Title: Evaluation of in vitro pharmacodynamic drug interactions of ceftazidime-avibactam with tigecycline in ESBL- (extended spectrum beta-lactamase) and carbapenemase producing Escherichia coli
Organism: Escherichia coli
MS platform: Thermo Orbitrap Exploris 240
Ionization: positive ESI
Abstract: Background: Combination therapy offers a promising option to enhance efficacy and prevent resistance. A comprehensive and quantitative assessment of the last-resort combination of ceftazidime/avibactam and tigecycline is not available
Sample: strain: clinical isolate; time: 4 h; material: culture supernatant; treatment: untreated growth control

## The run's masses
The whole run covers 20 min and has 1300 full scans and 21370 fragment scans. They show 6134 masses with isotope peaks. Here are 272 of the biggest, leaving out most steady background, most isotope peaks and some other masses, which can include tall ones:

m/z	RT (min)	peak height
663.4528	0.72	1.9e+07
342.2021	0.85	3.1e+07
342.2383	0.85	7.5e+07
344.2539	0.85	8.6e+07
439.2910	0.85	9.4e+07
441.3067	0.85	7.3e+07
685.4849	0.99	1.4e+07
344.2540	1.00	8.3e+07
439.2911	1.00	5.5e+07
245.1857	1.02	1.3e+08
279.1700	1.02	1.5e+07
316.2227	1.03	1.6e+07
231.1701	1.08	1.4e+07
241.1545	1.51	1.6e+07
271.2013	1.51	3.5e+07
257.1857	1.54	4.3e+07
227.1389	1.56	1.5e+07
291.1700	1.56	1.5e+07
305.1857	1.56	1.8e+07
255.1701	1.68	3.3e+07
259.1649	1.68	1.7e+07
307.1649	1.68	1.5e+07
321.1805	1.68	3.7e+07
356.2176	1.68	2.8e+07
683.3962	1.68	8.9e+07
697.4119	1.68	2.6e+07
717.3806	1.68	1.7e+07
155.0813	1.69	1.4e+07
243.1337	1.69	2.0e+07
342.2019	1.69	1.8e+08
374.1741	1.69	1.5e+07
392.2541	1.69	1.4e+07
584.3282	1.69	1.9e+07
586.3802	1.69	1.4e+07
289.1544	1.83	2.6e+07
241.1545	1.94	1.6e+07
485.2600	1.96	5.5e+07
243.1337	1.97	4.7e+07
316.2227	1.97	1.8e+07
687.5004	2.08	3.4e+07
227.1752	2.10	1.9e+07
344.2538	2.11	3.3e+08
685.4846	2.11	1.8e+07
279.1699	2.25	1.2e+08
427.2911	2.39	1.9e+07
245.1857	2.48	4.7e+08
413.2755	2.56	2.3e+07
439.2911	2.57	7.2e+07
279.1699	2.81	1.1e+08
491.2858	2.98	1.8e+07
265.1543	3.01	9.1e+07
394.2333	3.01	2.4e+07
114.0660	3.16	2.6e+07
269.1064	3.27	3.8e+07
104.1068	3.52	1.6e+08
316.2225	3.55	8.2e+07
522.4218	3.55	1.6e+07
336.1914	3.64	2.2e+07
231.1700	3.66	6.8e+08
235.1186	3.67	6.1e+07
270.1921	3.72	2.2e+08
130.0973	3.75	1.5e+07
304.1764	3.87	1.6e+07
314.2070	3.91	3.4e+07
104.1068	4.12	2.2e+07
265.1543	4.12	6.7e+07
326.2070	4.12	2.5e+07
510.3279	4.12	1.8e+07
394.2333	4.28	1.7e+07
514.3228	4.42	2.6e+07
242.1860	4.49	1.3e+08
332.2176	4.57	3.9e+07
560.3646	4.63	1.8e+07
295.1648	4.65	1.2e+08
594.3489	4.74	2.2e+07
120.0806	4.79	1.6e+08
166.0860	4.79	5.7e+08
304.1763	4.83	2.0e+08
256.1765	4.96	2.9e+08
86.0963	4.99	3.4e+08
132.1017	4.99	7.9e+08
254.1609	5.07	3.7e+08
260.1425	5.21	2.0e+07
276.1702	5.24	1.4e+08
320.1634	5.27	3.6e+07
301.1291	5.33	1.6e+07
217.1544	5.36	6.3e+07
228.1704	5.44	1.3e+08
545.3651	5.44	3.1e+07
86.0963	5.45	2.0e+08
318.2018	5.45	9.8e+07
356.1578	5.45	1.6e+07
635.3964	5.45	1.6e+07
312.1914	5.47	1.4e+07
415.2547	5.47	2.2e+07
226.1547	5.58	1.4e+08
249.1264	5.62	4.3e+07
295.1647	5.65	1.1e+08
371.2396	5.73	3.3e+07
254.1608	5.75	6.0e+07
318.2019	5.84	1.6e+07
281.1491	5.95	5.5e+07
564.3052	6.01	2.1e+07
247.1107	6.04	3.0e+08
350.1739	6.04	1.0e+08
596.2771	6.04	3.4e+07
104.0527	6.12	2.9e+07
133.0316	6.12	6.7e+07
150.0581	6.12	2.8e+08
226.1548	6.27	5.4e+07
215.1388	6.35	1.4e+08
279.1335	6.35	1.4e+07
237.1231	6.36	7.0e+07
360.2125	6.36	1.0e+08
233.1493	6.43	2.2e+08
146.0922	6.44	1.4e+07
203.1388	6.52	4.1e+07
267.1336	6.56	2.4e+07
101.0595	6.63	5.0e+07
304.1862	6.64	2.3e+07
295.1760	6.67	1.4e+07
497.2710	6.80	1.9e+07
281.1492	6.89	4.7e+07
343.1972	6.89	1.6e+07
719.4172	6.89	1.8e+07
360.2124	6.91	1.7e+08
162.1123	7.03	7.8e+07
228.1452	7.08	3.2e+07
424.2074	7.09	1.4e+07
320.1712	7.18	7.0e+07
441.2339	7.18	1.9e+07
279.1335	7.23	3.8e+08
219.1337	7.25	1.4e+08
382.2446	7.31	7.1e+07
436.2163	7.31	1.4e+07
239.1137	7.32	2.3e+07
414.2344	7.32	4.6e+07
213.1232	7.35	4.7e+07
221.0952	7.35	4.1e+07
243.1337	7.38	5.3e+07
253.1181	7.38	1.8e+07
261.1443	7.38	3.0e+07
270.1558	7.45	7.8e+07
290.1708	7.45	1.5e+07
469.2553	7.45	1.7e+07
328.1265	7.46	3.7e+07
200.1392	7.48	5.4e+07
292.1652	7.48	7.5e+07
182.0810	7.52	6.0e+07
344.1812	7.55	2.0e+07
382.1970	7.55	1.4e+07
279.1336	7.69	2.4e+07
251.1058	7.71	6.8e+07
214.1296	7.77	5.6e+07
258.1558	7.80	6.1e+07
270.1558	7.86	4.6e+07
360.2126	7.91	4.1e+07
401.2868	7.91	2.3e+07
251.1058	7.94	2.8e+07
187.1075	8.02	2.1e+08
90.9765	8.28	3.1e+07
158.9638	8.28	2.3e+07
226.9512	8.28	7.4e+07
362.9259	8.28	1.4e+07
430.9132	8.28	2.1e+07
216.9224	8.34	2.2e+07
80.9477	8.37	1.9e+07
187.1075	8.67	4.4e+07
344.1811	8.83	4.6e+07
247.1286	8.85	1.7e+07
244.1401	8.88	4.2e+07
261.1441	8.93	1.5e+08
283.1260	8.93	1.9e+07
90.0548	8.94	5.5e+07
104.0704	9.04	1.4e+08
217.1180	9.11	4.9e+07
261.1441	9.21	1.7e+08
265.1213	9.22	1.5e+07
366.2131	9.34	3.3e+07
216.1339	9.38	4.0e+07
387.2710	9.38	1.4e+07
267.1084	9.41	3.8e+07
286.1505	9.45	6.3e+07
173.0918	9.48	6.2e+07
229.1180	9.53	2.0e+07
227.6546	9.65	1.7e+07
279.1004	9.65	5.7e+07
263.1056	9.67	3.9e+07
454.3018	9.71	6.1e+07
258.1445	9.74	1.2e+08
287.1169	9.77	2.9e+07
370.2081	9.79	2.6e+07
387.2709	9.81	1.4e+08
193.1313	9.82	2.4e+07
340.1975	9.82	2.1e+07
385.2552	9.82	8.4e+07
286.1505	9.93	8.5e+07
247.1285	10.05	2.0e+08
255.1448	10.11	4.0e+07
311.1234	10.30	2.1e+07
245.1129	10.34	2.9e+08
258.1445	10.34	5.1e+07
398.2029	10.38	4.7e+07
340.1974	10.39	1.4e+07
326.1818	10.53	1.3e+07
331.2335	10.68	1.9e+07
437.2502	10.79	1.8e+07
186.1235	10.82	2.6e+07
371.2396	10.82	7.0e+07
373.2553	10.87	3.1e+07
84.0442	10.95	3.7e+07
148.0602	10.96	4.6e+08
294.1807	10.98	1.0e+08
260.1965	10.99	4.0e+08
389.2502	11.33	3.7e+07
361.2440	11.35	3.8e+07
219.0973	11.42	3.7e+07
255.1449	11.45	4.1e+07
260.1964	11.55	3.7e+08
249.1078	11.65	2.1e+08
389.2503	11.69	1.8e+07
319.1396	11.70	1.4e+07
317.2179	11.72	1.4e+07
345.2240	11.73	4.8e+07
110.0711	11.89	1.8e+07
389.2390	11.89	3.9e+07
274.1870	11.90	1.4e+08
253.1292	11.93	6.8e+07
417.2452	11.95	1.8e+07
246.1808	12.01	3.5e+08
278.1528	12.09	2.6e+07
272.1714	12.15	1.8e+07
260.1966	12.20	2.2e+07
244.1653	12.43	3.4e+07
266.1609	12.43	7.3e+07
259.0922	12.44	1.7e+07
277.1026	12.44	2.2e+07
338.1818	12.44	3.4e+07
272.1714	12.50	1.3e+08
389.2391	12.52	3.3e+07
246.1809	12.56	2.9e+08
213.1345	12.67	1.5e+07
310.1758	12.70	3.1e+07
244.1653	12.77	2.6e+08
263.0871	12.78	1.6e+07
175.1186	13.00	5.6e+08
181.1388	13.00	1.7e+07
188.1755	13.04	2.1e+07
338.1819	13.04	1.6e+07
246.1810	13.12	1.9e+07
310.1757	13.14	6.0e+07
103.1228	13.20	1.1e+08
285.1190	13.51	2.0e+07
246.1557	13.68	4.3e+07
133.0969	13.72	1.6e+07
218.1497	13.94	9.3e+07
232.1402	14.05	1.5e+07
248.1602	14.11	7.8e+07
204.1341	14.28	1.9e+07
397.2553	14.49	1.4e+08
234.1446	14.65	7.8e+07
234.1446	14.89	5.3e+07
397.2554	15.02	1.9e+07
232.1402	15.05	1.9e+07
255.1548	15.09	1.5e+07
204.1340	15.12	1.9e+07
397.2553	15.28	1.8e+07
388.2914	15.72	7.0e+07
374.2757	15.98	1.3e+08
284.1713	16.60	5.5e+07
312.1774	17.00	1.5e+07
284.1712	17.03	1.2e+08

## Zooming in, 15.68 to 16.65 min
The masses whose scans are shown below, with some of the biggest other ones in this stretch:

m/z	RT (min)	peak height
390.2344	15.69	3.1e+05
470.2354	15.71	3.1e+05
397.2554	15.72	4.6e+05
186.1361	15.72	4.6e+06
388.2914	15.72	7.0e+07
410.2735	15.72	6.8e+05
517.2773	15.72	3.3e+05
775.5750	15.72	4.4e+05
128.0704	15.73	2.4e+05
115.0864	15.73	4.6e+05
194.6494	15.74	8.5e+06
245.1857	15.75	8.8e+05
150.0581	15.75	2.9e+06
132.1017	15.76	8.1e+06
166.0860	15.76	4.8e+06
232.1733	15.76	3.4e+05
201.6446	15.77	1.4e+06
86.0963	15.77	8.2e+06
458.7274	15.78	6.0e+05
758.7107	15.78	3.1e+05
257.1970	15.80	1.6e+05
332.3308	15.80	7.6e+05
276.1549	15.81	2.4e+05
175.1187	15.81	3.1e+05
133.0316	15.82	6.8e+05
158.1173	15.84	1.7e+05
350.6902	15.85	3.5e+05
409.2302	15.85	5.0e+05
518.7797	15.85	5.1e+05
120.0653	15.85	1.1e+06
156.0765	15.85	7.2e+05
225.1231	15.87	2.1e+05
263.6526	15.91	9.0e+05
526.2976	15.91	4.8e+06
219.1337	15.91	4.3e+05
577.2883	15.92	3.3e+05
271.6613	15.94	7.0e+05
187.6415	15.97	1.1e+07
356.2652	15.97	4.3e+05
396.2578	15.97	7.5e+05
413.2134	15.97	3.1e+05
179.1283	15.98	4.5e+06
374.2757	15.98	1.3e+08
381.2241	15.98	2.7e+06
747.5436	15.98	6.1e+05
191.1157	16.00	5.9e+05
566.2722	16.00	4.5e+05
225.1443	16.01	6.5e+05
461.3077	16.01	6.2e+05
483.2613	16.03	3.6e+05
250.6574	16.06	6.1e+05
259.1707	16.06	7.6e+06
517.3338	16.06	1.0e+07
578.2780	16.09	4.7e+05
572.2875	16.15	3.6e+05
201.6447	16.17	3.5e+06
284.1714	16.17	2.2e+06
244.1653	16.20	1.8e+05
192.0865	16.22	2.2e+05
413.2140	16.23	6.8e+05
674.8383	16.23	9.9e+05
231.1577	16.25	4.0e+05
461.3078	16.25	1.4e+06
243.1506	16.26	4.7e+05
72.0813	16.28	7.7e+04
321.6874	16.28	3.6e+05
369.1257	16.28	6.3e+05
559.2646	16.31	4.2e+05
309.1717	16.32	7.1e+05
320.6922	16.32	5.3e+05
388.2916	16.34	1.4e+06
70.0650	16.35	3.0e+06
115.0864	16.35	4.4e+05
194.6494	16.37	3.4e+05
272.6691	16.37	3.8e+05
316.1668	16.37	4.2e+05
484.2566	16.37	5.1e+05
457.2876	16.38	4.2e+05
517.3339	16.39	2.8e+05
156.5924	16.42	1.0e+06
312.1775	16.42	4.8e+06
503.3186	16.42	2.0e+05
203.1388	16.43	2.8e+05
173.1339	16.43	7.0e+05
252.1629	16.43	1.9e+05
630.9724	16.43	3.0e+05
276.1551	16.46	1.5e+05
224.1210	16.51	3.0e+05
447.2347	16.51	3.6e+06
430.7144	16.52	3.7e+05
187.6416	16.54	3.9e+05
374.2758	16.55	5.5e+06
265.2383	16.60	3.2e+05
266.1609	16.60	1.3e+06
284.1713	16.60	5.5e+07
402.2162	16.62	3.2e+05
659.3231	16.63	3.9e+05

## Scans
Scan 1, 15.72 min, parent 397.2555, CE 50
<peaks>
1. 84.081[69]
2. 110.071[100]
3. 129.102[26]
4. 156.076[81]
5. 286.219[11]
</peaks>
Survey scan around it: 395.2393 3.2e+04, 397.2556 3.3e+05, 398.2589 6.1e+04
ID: [M+H]+ of C18H32N6O4; a weak lead is CC(C)CC(NC(=O)C(N)CCCCN)C(=O)NC(Cc1cnc[nH]1)C(=O)O or something close to it. Estimated probability 0.52. Class: Polypeptides.
Annotated peaks:
  84.081 C5H10N+
  110.071 C5H8N3+
  129.102 C6H13N2O+
  156.076 C6H10N3O2+
Candidates for C18H32N6O4 [M+H]+, with the chance of each:
  CC(C)CC(NC(=O)C(N)CCCCN)C(=O)NC(Cc1cnc[nH]1)C(=O)O 8%
  CCC(C)C(NC(=O)C(N)CCCCN)C(=O)NC(Cc1cnc[nH]1)C(=O)O 8%
  something else 84%

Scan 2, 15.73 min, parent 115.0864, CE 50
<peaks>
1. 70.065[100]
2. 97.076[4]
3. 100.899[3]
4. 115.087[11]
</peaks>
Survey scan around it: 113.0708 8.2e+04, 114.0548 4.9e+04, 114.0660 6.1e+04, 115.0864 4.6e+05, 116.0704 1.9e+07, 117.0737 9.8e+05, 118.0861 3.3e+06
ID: The ion is C5H11N2O+. Estimated probability 1.00.
Annotated peaks:
  70.065 C4H8N+ loss of CH3NO
  115.087 C5H11N2O+ precursor

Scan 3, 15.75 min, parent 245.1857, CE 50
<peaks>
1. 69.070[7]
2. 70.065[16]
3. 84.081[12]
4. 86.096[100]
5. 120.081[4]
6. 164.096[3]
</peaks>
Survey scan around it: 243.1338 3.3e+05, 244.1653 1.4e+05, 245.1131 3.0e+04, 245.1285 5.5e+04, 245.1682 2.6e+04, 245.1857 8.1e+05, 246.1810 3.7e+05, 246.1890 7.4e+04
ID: [M+H]+ of C12H24N2O3; a weak lead is H-Leu-Ile-OH, CCC(C)C(NC(=O)C(N)CC(C)C)C(=O)O or something close to it. Estimated probability 0.57.
Annotated peaks:
  69.070 C5H9+
  70.065 C4H8N+
  84.081 C5H10N+
  86.096 C5H12N+

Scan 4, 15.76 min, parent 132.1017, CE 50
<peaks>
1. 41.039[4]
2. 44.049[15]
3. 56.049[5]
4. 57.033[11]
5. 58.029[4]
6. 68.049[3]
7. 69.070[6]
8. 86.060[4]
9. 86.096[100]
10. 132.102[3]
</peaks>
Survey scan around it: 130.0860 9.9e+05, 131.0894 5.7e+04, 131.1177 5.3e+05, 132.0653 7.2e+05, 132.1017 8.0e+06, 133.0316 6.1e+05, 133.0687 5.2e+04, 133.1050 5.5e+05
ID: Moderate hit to Leucine, CC(C)CC(N)C(=O)O; C6H13NO2 as [M+H]+. The formula is firmer than the structure. The isomer Norleucine (CCCCC(N)C(=O)O) fits about as well.
Annotated peaks:
  41.039 C3H5+ loss of C3H9NO2
  44.049 C2H6N+ loss of C4H8O2
  69.070 C5H9+ loss of CH5NO2
  86.096 C5H12N+ loss of CH2O2
  132.102 C6H14NO2+ precursor

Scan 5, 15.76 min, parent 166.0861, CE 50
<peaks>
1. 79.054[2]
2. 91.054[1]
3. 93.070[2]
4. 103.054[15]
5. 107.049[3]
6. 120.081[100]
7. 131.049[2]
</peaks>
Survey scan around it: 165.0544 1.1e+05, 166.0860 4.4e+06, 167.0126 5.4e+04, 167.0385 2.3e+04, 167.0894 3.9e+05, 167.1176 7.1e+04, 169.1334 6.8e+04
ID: Putatively Phenylalanine (C9H11NO2, [M+H]+): NC(Cc1ccccc1)C(=O)O.
Annotated peaks:
  79.054 C6H7+ loss of C3H5NO2
  91.054 C7H7+ loss of C2H5NO2
  93.070 C7H9+ loss of C2H3NO2
  103.054 C8H7+ loss of CH5NO2
  107.049 C7H7O+ loss of C2H5NO
  120.081 C8H10N+ loss of CH2O2
  131.049 C9H7O+ loss of H2O + NH3

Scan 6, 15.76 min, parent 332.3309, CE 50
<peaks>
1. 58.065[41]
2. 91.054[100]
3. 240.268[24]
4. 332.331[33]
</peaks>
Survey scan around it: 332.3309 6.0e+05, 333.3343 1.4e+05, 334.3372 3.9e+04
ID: Benzyl-dimethyl-tetradecylammonium, CCCCCCCCCCCCCC[N+](C)(C)Cc1ccccc1 or a close isomer (C23H42N, [M]+). Estimated probability 0.97.
Annotated peaks:
  58.065 C3H8N+
  91.054 C7H7+
  240.268 C16H34N+ loss of C7H8
  332.331 C23H42N+ precursor

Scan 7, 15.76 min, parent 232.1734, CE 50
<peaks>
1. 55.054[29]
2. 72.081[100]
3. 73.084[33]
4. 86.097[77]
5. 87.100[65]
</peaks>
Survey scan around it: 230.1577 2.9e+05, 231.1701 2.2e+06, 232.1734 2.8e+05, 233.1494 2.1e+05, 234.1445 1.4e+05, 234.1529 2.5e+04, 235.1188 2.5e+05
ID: [M+H]+ of C11H22N2O3; a weak lead is ValylIsoleucine, CCC(C)C(NC(=O)C(N)C(C)C)C(=O)O or something close to it. Estimated probability 0.51. Class: Carboxylic acids and derivatives. The selected precursor is its M+1 isotope peak.

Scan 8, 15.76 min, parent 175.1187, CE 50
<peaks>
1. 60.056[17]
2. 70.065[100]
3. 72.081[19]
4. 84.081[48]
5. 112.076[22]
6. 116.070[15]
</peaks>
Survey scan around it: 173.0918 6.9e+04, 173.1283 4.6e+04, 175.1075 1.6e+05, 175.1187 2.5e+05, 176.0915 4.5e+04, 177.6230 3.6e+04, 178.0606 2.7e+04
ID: The ion is C6H15N4O2+. May be an in-source fragment. Estimated probability 1.00.
Annotated peaks:
  70.065 C4H8N+
  72.081 C4H10N+
  84.081 C5H10N+ loss of CH5N3O2
  116.070 C5H10NO2+ loss of CH5N3

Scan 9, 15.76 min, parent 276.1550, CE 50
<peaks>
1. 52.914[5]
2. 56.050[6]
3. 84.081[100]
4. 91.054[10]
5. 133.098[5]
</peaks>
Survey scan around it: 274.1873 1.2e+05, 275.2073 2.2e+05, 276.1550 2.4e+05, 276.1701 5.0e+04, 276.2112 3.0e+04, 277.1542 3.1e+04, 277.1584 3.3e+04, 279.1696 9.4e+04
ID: Likely formula C11H21N3O5 ([M+H]+, ion C11H22N3O5+). Estimated probability 0.93. Class: Carboxylic acids and derivatives. This scan alone may not settle the call.
Annotated peaks:
  56.050 C3H6N+
  84.081 C5H10N+
  91.054 C7H7+
Candidates for C11H21N3O5 [M+H]+, with the chance of each:
  lysylglutamic acid, NCCCCC(N)C(=O)NC(CCC(=O)O)C(=O)O 48%
  gamma-Glutamyllysine, NCCCCC(NC(=O)CCC(N)C(=O)O)C(=O)O 3%
  something else 49%

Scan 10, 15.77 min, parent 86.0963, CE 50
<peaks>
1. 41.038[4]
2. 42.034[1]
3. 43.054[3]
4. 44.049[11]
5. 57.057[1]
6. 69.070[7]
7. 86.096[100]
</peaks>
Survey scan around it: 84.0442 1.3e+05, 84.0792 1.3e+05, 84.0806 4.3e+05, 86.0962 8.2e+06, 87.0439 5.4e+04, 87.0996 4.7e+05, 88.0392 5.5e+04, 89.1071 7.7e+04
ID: The ion is C5H12N+. May be an in-source fragment. Estimated probability 1.00.
Annotated peaks:
  41.038 C3H5+ loss of C2H7N
  42.034 C2H4N+ loss of C3H8
  43.054 C3H7+ loss of C2H5N
  44.049 C2H6N+ loss of C3H6
  69.070 C5H9+ loss of NH3
  86.096 C5H12N+ precursor

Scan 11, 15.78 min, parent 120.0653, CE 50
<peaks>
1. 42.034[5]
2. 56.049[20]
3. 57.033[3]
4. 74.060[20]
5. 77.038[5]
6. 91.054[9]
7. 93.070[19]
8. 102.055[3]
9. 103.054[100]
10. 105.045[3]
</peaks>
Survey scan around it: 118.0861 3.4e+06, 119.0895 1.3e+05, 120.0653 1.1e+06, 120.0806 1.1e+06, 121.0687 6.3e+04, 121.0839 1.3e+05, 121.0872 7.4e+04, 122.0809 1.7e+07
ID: The ion is C4H10NO3+. The spectrum may be mixed.

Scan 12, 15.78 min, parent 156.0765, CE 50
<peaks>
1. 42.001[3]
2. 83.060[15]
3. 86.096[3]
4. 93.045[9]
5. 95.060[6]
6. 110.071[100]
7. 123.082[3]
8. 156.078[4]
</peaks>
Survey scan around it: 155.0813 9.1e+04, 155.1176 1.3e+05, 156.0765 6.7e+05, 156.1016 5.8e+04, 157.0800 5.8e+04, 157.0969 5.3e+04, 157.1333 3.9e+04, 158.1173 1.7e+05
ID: The ion is C6H10N3O2+. Estimated probability 1.00. Class: Carboxylic acids and derivatives. May be an in-source fragment.
Annotated peaks:
  83.060 C4H7N2+ loss of C2H3NO2
  93.045 C5H5N2+ loss of CH5NO2
  95.060 C5H7N2+ loss of CH3NO2
  110.071 C5H8N3+ loss of CH2O2
  156.078 C6H10N3O2+ precursor

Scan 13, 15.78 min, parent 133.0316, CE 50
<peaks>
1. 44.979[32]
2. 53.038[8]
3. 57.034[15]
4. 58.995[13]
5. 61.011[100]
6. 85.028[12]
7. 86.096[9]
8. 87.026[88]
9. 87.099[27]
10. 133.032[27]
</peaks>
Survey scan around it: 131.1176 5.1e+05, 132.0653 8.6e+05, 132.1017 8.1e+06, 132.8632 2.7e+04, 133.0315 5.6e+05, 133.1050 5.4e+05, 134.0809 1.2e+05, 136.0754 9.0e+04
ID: Likely formula C5H8O2S ([M+H]+, ion C5H9O2S+). Estimated probability 0.73. The spectrum may be mixed.
Annotated peaks:
  44.979 CHS+ loss of C4H8O2
  53.038 C4H5+ loss of CH4O2S
  57.034 C3H5O+ loss of C2H4OS
  58.995 C2H3S+ loss of C3H6O2
  61.011 C2H5S+ loss of C3H4O2
  85.028 C4H5O2+ loss of CH4S
  87.026 C4H7S+ loss of CH2O2
  133.032 C5H9O2S+ precursor
Candidates for C5H8O2S [M+H]+, with the chance of each:
  3-methylsulfanyloxolan-2-one, CSC1CCOC1=O 19%
  something else 81%

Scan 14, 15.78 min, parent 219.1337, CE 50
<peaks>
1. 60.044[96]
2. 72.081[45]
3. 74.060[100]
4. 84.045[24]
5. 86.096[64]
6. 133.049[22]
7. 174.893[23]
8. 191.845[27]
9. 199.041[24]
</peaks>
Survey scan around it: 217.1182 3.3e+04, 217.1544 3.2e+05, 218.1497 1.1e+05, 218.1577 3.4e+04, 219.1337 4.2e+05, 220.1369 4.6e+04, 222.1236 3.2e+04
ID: Likely formula C9H18N2O4 ([M+H]+, ion C9H19N2O4+). Estimated probability 0.96.
Annotated peaks:
  60.044 C2H6NO+
  72.081 C4H10N+
  74.060 C3H8NO+
  84.045 C4H6NO+
  86.096 C5H12N+
  133.049 C5H9O4+ loss of C4H10N2

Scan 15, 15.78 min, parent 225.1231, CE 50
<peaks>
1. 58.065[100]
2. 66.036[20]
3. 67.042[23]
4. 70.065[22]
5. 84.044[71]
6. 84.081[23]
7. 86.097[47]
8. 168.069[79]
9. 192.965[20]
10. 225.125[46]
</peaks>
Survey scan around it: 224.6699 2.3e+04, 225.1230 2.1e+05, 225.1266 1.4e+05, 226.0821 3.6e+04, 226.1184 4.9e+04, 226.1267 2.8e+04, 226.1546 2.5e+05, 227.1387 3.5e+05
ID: The ion is C11H17N2O3+. Estimated probability 0.99.
Annotated peaks:
  58.065 C3H8N+
  70.065 C4H8N+
  84.044 C4H6NO+
  84.081 C5H10N+
  86.097 C5H12N+
  225.125 C11H17N2O3+ precursor

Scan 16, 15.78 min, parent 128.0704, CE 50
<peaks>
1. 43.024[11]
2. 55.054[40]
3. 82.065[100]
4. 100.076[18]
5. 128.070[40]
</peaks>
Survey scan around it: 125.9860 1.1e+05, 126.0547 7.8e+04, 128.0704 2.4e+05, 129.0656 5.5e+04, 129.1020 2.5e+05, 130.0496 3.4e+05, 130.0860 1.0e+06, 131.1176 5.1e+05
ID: The ion is C6H10NO2+. Estimated probability 1.00.
Annotated peaks:
  55.054 C4H7+ loss of C2H3NO2
  82.065 C5H8N+ loss of CH2O2
  100.076 C5H10NO+ loss of CO
  128.070 C6H10NO2+ precursor
Candidates, with the chance of each:
  O=C(O)C1=NCCCC1 as [M+H]+ 31%
  Isoguvacine, O=C(O)C1=CCNCC1 as [M+H]+ 7%
  O=C(O)C1CCC(O)CN1 as [M+H-H2O]+ 4%
  4-Methylene-proline, C=C1CNC(C(=O)O)C1 as [M+H]+ 4%
  something else 54%

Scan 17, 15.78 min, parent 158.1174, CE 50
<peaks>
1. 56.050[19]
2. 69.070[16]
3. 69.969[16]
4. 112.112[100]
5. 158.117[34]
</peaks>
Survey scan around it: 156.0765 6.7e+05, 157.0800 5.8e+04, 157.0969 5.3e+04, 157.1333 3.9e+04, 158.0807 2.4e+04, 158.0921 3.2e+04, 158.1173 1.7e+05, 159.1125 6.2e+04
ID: Likely formula C8H15NO2 ([M+H]+, ion C8H16NO2+). Estimated probability 0.91.
Annotated peaks:
  56.050 C3H6N+
  69.070 C5H9+ loss of C3H7NO2
  112.112 C7H14N+ loss of CH2O2
  158.117 C8H16NO2+ precursor
Candidates for C8H15NO2 [M+H]+, with the chance of each:
  azocane-2-carboxylic acid, O=C(O)C1CCCCCCN1 37%
  4-methylazepane-2-carboxylic acid, CC1CCCNC(C(=O)O)C1 3%
  something else 60%

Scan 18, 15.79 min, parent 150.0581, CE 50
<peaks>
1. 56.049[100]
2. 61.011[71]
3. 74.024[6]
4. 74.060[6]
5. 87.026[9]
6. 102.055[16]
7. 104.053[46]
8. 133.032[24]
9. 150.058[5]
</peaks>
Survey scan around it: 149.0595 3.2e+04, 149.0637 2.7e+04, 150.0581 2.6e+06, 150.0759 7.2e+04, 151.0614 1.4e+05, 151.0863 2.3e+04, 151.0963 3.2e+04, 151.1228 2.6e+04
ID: C5H11NO2S, seen as [M+H]+. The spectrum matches Methionine, CSCCC(N)C(=O)O (MSI level 2).
Annotated peaks:
  56.049 C3H6N+ loss of C2H6O2S
  61.011 C2H5S+ loss of C3H7NO2
  74.024 C2H4NO2+ loss of C3H8S
  74.060 C3H8NO+ loss of C2H4OS
  87.026 C4H7S+ loss of CH5NO2
  102.055 C4H8NO2+ loss of CH4S
  104.053 C4H10NS+ loss of CH2O2
  133.032 C5H9O2S+ loss of NH3
  150.058 C5H12NO2S+ precursor

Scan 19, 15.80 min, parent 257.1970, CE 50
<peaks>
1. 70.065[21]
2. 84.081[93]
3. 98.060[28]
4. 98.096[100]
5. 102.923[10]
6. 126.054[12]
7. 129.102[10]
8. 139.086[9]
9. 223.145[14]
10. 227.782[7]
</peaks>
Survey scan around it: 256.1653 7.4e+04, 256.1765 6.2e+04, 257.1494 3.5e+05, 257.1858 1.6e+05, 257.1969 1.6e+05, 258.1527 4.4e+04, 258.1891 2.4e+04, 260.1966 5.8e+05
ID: The ion is C12H25N4O2+. Estimated probability 0.93.
Annotated peaks:
  70.065 C4H8N+
  84.081 C5H10N+
  98.060 C5H8NO+
  98.096 C6H12N+
  126.054 C4H6N4O+•
  129.102 C6H13N2O+
  139.086 C7H11N2O+

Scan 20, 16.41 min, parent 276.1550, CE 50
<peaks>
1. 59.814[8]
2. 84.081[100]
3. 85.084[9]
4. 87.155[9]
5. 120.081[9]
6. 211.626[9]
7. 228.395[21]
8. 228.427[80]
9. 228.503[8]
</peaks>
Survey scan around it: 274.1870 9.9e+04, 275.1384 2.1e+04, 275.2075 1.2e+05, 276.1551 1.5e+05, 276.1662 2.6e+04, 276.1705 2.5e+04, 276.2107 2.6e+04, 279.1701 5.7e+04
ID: Tentative composition C11H22N3O5+. This scan alone may not settle the call. Some main peaks are unassigned, so the spectrum may be mixed.

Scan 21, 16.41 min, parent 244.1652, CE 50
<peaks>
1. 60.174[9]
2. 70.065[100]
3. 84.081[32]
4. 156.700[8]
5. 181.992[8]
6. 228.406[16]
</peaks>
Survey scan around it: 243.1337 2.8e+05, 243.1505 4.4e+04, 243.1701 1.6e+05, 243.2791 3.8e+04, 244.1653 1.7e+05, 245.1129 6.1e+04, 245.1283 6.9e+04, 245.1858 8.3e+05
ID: Tentative composition C11H22N3O3+. Estimated probability 0.83.
Annotated peaks:
  70.065 C4H8N+
  84.081 C5H10N+
Candidates for C11H21N3O3 [M+H]+, with the chance of each:
  prolyllysine, NCCCCC(NC(=O)C1CCCN1)C(=O)O 20%
  something else 80%

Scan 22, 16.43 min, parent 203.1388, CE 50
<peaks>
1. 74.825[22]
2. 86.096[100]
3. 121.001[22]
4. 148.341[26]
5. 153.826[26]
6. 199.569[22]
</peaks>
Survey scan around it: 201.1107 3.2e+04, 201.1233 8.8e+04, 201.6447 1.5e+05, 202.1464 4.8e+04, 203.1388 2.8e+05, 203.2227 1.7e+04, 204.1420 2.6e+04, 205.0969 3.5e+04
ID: The ion is C9H19N2O3+. Some main peaks are unassigned, so the spectrum may be mixed.

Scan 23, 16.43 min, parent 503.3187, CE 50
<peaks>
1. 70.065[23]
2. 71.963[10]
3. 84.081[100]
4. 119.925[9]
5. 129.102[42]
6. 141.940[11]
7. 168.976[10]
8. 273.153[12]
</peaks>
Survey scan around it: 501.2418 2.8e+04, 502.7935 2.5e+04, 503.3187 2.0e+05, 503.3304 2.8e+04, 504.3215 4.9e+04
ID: By mass alone: 129.102 C6H13N2O+, 84.081 C5H10N+, 70.065 C4H8N+. Commonly read as 84.081 (lysine or pipecolate immonium), 70.065 (proline immonium), though other structures fit. No confident formula. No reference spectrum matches.

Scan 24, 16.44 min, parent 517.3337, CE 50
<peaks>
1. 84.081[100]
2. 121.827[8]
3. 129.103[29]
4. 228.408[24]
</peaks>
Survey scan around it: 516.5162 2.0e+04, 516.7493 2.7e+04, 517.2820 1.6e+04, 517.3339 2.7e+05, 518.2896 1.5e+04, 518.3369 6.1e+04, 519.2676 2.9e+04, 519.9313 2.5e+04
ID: The ion is C23H45N6O7+. This scan alone may not settle the call. Estimated probability 0.98.
Annotated peaks:
  84.081 C5H10N+
  129.103 C6H13N2O+

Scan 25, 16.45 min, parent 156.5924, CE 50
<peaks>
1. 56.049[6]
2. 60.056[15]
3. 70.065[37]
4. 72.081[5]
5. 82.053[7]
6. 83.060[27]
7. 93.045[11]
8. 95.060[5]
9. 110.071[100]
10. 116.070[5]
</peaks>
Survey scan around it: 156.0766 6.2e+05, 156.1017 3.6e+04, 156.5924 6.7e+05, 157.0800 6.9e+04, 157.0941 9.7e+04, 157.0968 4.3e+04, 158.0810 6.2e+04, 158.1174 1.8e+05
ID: No confident formula. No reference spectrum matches.

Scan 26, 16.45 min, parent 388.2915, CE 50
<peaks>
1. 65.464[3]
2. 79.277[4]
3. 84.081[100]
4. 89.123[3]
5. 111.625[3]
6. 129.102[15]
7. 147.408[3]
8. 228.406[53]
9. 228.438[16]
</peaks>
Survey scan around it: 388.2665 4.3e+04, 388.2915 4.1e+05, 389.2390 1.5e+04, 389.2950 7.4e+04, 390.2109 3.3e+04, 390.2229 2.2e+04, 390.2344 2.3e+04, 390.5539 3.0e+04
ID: Likely formula C18H37N5O4 ([M+H]+, ion C18H38N5O4+). Estimated probability 0.88.
Annotated peaks:
  84.081 C5H10N+
  129.102 C6H13N2O+

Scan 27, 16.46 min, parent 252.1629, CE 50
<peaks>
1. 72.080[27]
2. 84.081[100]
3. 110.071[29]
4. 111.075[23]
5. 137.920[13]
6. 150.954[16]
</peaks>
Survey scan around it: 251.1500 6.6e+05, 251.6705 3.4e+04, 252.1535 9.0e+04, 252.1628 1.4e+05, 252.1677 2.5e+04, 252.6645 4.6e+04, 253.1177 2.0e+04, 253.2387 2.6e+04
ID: By mass alone: 72.080 C4H10N+. No confident formula. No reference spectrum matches. The spectrum may be mixed.

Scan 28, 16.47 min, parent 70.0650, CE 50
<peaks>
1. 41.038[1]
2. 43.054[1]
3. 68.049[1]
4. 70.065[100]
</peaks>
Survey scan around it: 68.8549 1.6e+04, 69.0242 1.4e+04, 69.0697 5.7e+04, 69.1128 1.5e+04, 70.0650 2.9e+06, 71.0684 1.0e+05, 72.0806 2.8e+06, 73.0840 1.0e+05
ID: The ion is C4H8N+. Estimated probability 0.99.
Annotated peaks:
  41.038 C3H5+ loss of CH3N
  43.054 C3H7+ loss of HCN
  70.065 C4H8N+ precursor

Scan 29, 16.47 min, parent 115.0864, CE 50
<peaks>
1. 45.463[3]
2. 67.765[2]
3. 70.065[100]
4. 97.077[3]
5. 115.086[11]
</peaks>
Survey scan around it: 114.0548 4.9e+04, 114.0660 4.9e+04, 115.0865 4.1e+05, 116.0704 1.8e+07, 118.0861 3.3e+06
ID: The ion is C5H11N2O+. Estimated probability 1.00. Class: Carboxylic acids and derivatives.
Annotated peaks:
  70.065 C4H8N+ loss of CH3NO
  115.086 C5H11N2O+ precursor
Candidates, with the chance of each:
  3-aminopiperidin-2-one, NC1CCCNC1=O as [M+H]+ 27%
  Ornithine, NCCCC(N)C(=O)O as [M+H-H2O]+ 27%
  prolinamide, NC(=O)C1CCCN1 as [M+H]+ 7%
  something else 39%

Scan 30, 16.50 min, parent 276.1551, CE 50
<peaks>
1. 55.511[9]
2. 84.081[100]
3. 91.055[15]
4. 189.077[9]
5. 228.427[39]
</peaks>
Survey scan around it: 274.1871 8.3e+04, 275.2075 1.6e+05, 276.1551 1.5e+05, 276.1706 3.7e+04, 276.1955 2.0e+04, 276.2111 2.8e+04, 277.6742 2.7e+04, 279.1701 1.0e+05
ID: Likely formula C11H21N3O5 ([M+H]+, ion C11H22N3O5+). This scan alone may not settle the call. Estimated probability 0.77.
Annotated peaks:
  84.081 C5H10N+
  91.055 C7H7+
Candidates for C11H21N3O5 [M+H]+, with the chance of each:
  lysylglutamic acid, NCCCCC(N)C(=O)NC(CCC(=O)O)C(=O)O 34%
  gamma-Glutamyllysine, NCCCCC(NC(=O)CCC(N)C(=O)O)C(=O)O 8%
  NC(CCCCNC(=O)CCC(N)C(=O)O)C(=O)O 4%
  something else 54%

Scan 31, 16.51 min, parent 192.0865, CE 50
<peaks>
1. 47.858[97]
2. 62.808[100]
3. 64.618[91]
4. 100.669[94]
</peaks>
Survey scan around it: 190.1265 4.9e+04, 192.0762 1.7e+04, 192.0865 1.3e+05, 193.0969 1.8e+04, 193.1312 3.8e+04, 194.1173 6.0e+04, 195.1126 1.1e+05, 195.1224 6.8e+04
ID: The ion is C7H14NO5+. This scan alone may not settle the call. Some main peaks are unassigned, so the spectrum may be mixed.

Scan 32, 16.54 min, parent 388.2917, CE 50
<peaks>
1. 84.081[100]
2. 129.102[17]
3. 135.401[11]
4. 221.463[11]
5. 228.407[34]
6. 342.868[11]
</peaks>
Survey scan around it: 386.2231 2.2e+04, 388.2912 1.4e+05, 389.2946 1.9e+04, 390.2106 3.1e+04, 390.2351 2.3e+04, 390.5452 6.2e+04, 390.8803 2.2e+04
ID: Likely formula C18H37N5O4 ([M+H]+, ion C18H38N5O4+). This scan alone may not settle the call. Estimated probability 0.92.
Annotated peaks:
  84.081 C5H10N+
  129.102 C6H13N2O+

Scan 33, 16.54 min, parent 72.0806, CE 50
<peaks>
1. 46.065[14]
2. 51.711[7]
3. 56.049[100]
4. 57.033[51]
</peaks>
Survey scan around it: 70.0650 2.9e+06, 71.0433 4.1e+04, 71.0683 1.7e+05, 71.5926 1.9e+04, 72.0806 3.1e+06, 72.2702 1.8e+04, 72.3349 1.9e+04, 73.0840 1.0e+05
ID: The ion is C4H10N+. May be an in-source fragment. Estimated probability 0.99.
Annotated peaks:
  46.065 C2H8N+ loss of C2H2
  56.049 C3H6N+ loss of CH4

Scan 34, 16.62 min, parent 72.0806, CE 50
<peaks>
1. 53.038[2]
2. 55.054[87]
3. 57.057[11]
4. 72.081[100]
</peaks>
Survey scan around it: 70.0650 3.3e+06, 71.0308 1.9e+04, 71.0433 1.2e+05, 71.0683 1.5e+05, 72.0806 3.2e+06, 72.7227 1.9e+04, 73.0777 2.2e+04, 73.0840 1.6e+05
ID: The ion is C4H10N+. May be an in-source fragment. Estimated probability 1.00.
Annotated peaks:
  55.054 C4H7+ loss of NH3
  72.081 C4H10N+ precursor

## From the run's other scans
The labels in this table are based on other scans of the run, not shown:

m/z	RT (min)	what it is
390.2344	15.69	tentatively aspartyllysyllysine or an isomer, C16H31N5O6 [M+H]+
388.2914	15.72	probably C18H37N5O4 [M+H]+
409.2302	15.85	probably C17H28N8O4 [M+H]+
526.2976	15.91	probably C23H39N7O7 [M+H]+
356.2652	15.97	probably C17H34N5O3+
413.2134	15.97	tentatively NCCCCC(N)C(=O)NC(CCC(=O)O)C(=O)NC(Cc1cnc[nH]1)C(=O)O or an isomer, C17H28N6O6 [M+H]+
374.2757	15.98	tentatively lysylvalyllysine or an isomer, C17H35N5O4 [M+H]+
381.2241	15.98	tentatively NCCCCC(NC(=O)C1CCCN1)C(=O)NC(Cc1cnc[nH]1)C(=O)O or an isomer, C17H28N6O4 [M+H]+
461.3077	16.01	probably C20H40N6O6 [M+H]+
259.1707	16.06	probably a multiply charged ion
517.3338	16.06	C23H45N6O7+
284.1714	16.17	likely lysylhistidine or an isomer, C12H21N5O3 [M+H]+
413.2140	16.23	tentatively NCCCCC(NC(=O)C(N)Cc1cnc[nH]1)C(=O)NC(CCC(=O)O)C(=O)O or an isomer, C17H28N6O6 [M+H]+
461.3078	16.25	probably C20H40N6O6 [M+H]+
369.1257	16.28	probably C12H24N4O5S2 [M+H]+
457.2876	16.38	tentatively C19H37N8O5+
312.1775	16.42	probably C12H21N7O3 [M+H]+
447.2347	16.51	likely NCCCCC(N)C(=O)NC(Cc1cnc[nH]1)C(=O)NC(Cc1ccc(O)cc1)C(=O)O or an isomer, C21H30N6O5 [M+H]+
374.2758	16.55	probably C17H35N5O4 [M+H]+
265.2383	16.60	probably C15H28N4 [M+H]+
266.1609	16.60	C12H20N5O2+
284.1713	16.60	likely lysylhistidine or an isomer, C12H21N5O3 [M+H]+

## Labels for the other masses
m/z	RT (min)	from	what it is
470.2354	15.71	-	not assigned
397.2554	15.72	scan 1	tentatively CC(C)CC(NC(=O)C(N)CCCCN)C(=O)NC(Cc1cnc[nH]1)C(=O)O or an isomer, C18H32N6O4 [M+H]+
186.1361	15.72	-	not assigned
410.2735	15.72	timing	probably [M+Na]+ of the molecule that gives 388.2914 (C18H37N5O4)
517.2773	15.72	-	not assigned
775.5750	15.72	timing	probably [2M+H]+ of the molecule that gives 388.2914 (C18H37N5O4)
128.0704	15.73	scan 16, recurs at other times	C6H10NO2+ (perhaps background, or a peak's tail)
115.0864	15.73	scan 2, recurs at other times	C5H11N2O+ (perhaps background, or a peak's tail)
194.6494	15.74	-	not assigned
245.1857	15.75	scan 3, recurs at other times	tentatively H-Leu-Ile-OH or an isomer, C12H24N2O3 [M+H]+ (perhaps background, or a peak's tail)
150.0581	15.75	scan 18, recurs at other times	putatively Methionine, C5H11NO2S [M+H]+ (perhaps background, or a peak's tail)
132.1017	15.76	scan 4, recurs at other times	tentatively Leucine or an isomer, C6H13NO2 [M+H]+ (perhaps background, or a peak's tail)
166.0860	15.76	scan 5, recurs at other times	putatively Phenylalanine, C9H11NO2 [M+H]+ (perhaps background, or a peak's tail)
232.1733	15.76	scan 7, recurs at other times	perhaps an isotope peak of C11H23N2O3+ (perhaps background, or a peak's tail)
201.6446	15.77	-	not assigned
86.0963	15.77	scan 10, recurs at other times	C5H12N+ (perhaps background, or a peak's tail)
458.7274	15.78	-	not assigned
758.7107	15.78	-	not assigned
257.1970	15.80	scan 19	C12H25N4O2+
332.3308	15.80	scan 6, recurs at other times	Benzyl-dimethyl-tetradecylammonium or an isomer, C23H42N [M]+, usually a lab contaminant (perhaps background, or a peak's tail)
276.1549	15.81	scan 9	probably C11H21N3O5 [M+H]+
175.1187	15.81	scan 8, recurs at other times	C6H15N4O2+ (perhaps background, or a peak's tail)
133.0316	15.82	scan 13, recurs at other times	probably C5H8O2S [M+H]+ (the spectrum may be mixed) (perhaps background, or a peak's tail)
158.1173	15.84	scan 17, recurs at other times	probably C8H15NO2 [M+H]+ (perhaps background, or a peak's tail)
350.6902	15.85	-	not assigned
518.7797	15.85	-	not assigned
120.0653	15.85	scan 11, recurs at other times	probably C4H10NO3+ (the spectrum may be mixed) (perhaps background, or a peak's tail)
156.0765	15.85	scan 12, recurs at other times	C6H10N3O2+ (perhaps background, or a peak's tail)
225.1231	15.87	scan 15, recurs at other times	C11H17N2O3+ (perhaps background, or a peak's tail)
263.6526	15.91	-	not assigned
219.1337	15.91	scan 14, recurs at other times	probably C9H18N2O4 [M+H]+ (perhaps background, or a peak's tail)
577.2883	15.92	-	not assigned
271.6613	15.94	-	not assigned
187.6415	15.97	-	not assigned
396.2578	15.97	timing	probably [M+Na]+ of the molecule that gives 374.2757 (tentatively lysylvalyllysine or an isomer)
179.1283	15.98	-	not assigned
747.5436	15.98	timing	probably [2M+H]+ of the molecule that gives 374.2757 (tentatively lysylvalyllysine or an isomer)
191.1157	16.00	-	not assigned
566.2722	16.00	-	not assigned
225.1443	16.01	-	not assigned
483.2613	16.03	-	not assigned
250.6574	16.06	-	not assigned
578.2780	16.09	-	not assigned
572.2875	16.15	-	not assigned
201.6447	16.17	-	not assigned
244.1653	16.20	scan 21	tentatively C11H22N3O3+
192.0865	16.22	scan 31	probably C7H14NO5+ (the spectrum may be mixed)
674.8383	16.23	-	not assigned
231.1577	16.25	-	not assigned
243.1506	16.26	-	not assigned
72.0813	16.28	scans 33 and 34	C4H10N+
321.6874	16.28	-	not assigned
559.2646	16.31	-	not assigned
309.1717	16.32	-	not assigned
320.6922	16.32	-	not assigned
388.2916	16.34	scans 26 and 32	probably C18H37N5O4 [M+H]+
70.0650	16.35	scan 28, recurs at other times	C4H8N+ (perhaps background, or a peak's tail)
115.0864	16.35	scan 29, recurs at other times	C5H11N2O+ (perhaps background, or a peak's tail)
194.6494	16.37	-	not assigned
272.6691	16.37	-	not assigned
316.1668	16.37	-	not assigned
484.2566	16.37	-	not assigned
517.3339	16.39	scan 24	probably C23H45N6O7+
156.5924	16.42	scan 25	not assigned
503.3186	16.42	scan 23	not assigned
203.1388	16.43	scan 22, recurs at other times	probably C9H19N2O3+ (the spectrum may be mixed) (perhaps background, or a peak's tail)
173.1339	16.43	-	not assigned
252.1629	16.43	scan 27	not assigned
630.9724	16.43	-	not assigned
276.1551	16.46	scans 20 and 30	probably C11H21N3O5 [M+H]+
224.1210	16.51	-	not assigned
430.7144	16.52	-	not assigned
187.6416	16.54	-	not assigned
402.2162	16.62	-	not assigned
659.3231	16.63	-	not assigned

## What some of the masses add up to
- At 15.72 min, 3 masses probably come from one molecule, C18H37N5O4: 388.2914 [M+H]+, 410.2735 [M+Na]+ and 775.5750 [2M+H]+.
- At 15.98 min, 3 masses probably come from one molecule, tentatively lysylvalyllysine or an isomer (C17H35N5O4): 374.2757 [M+H]+, 396.2578 [M+Na]+ and 747.5436 [2M+H]+.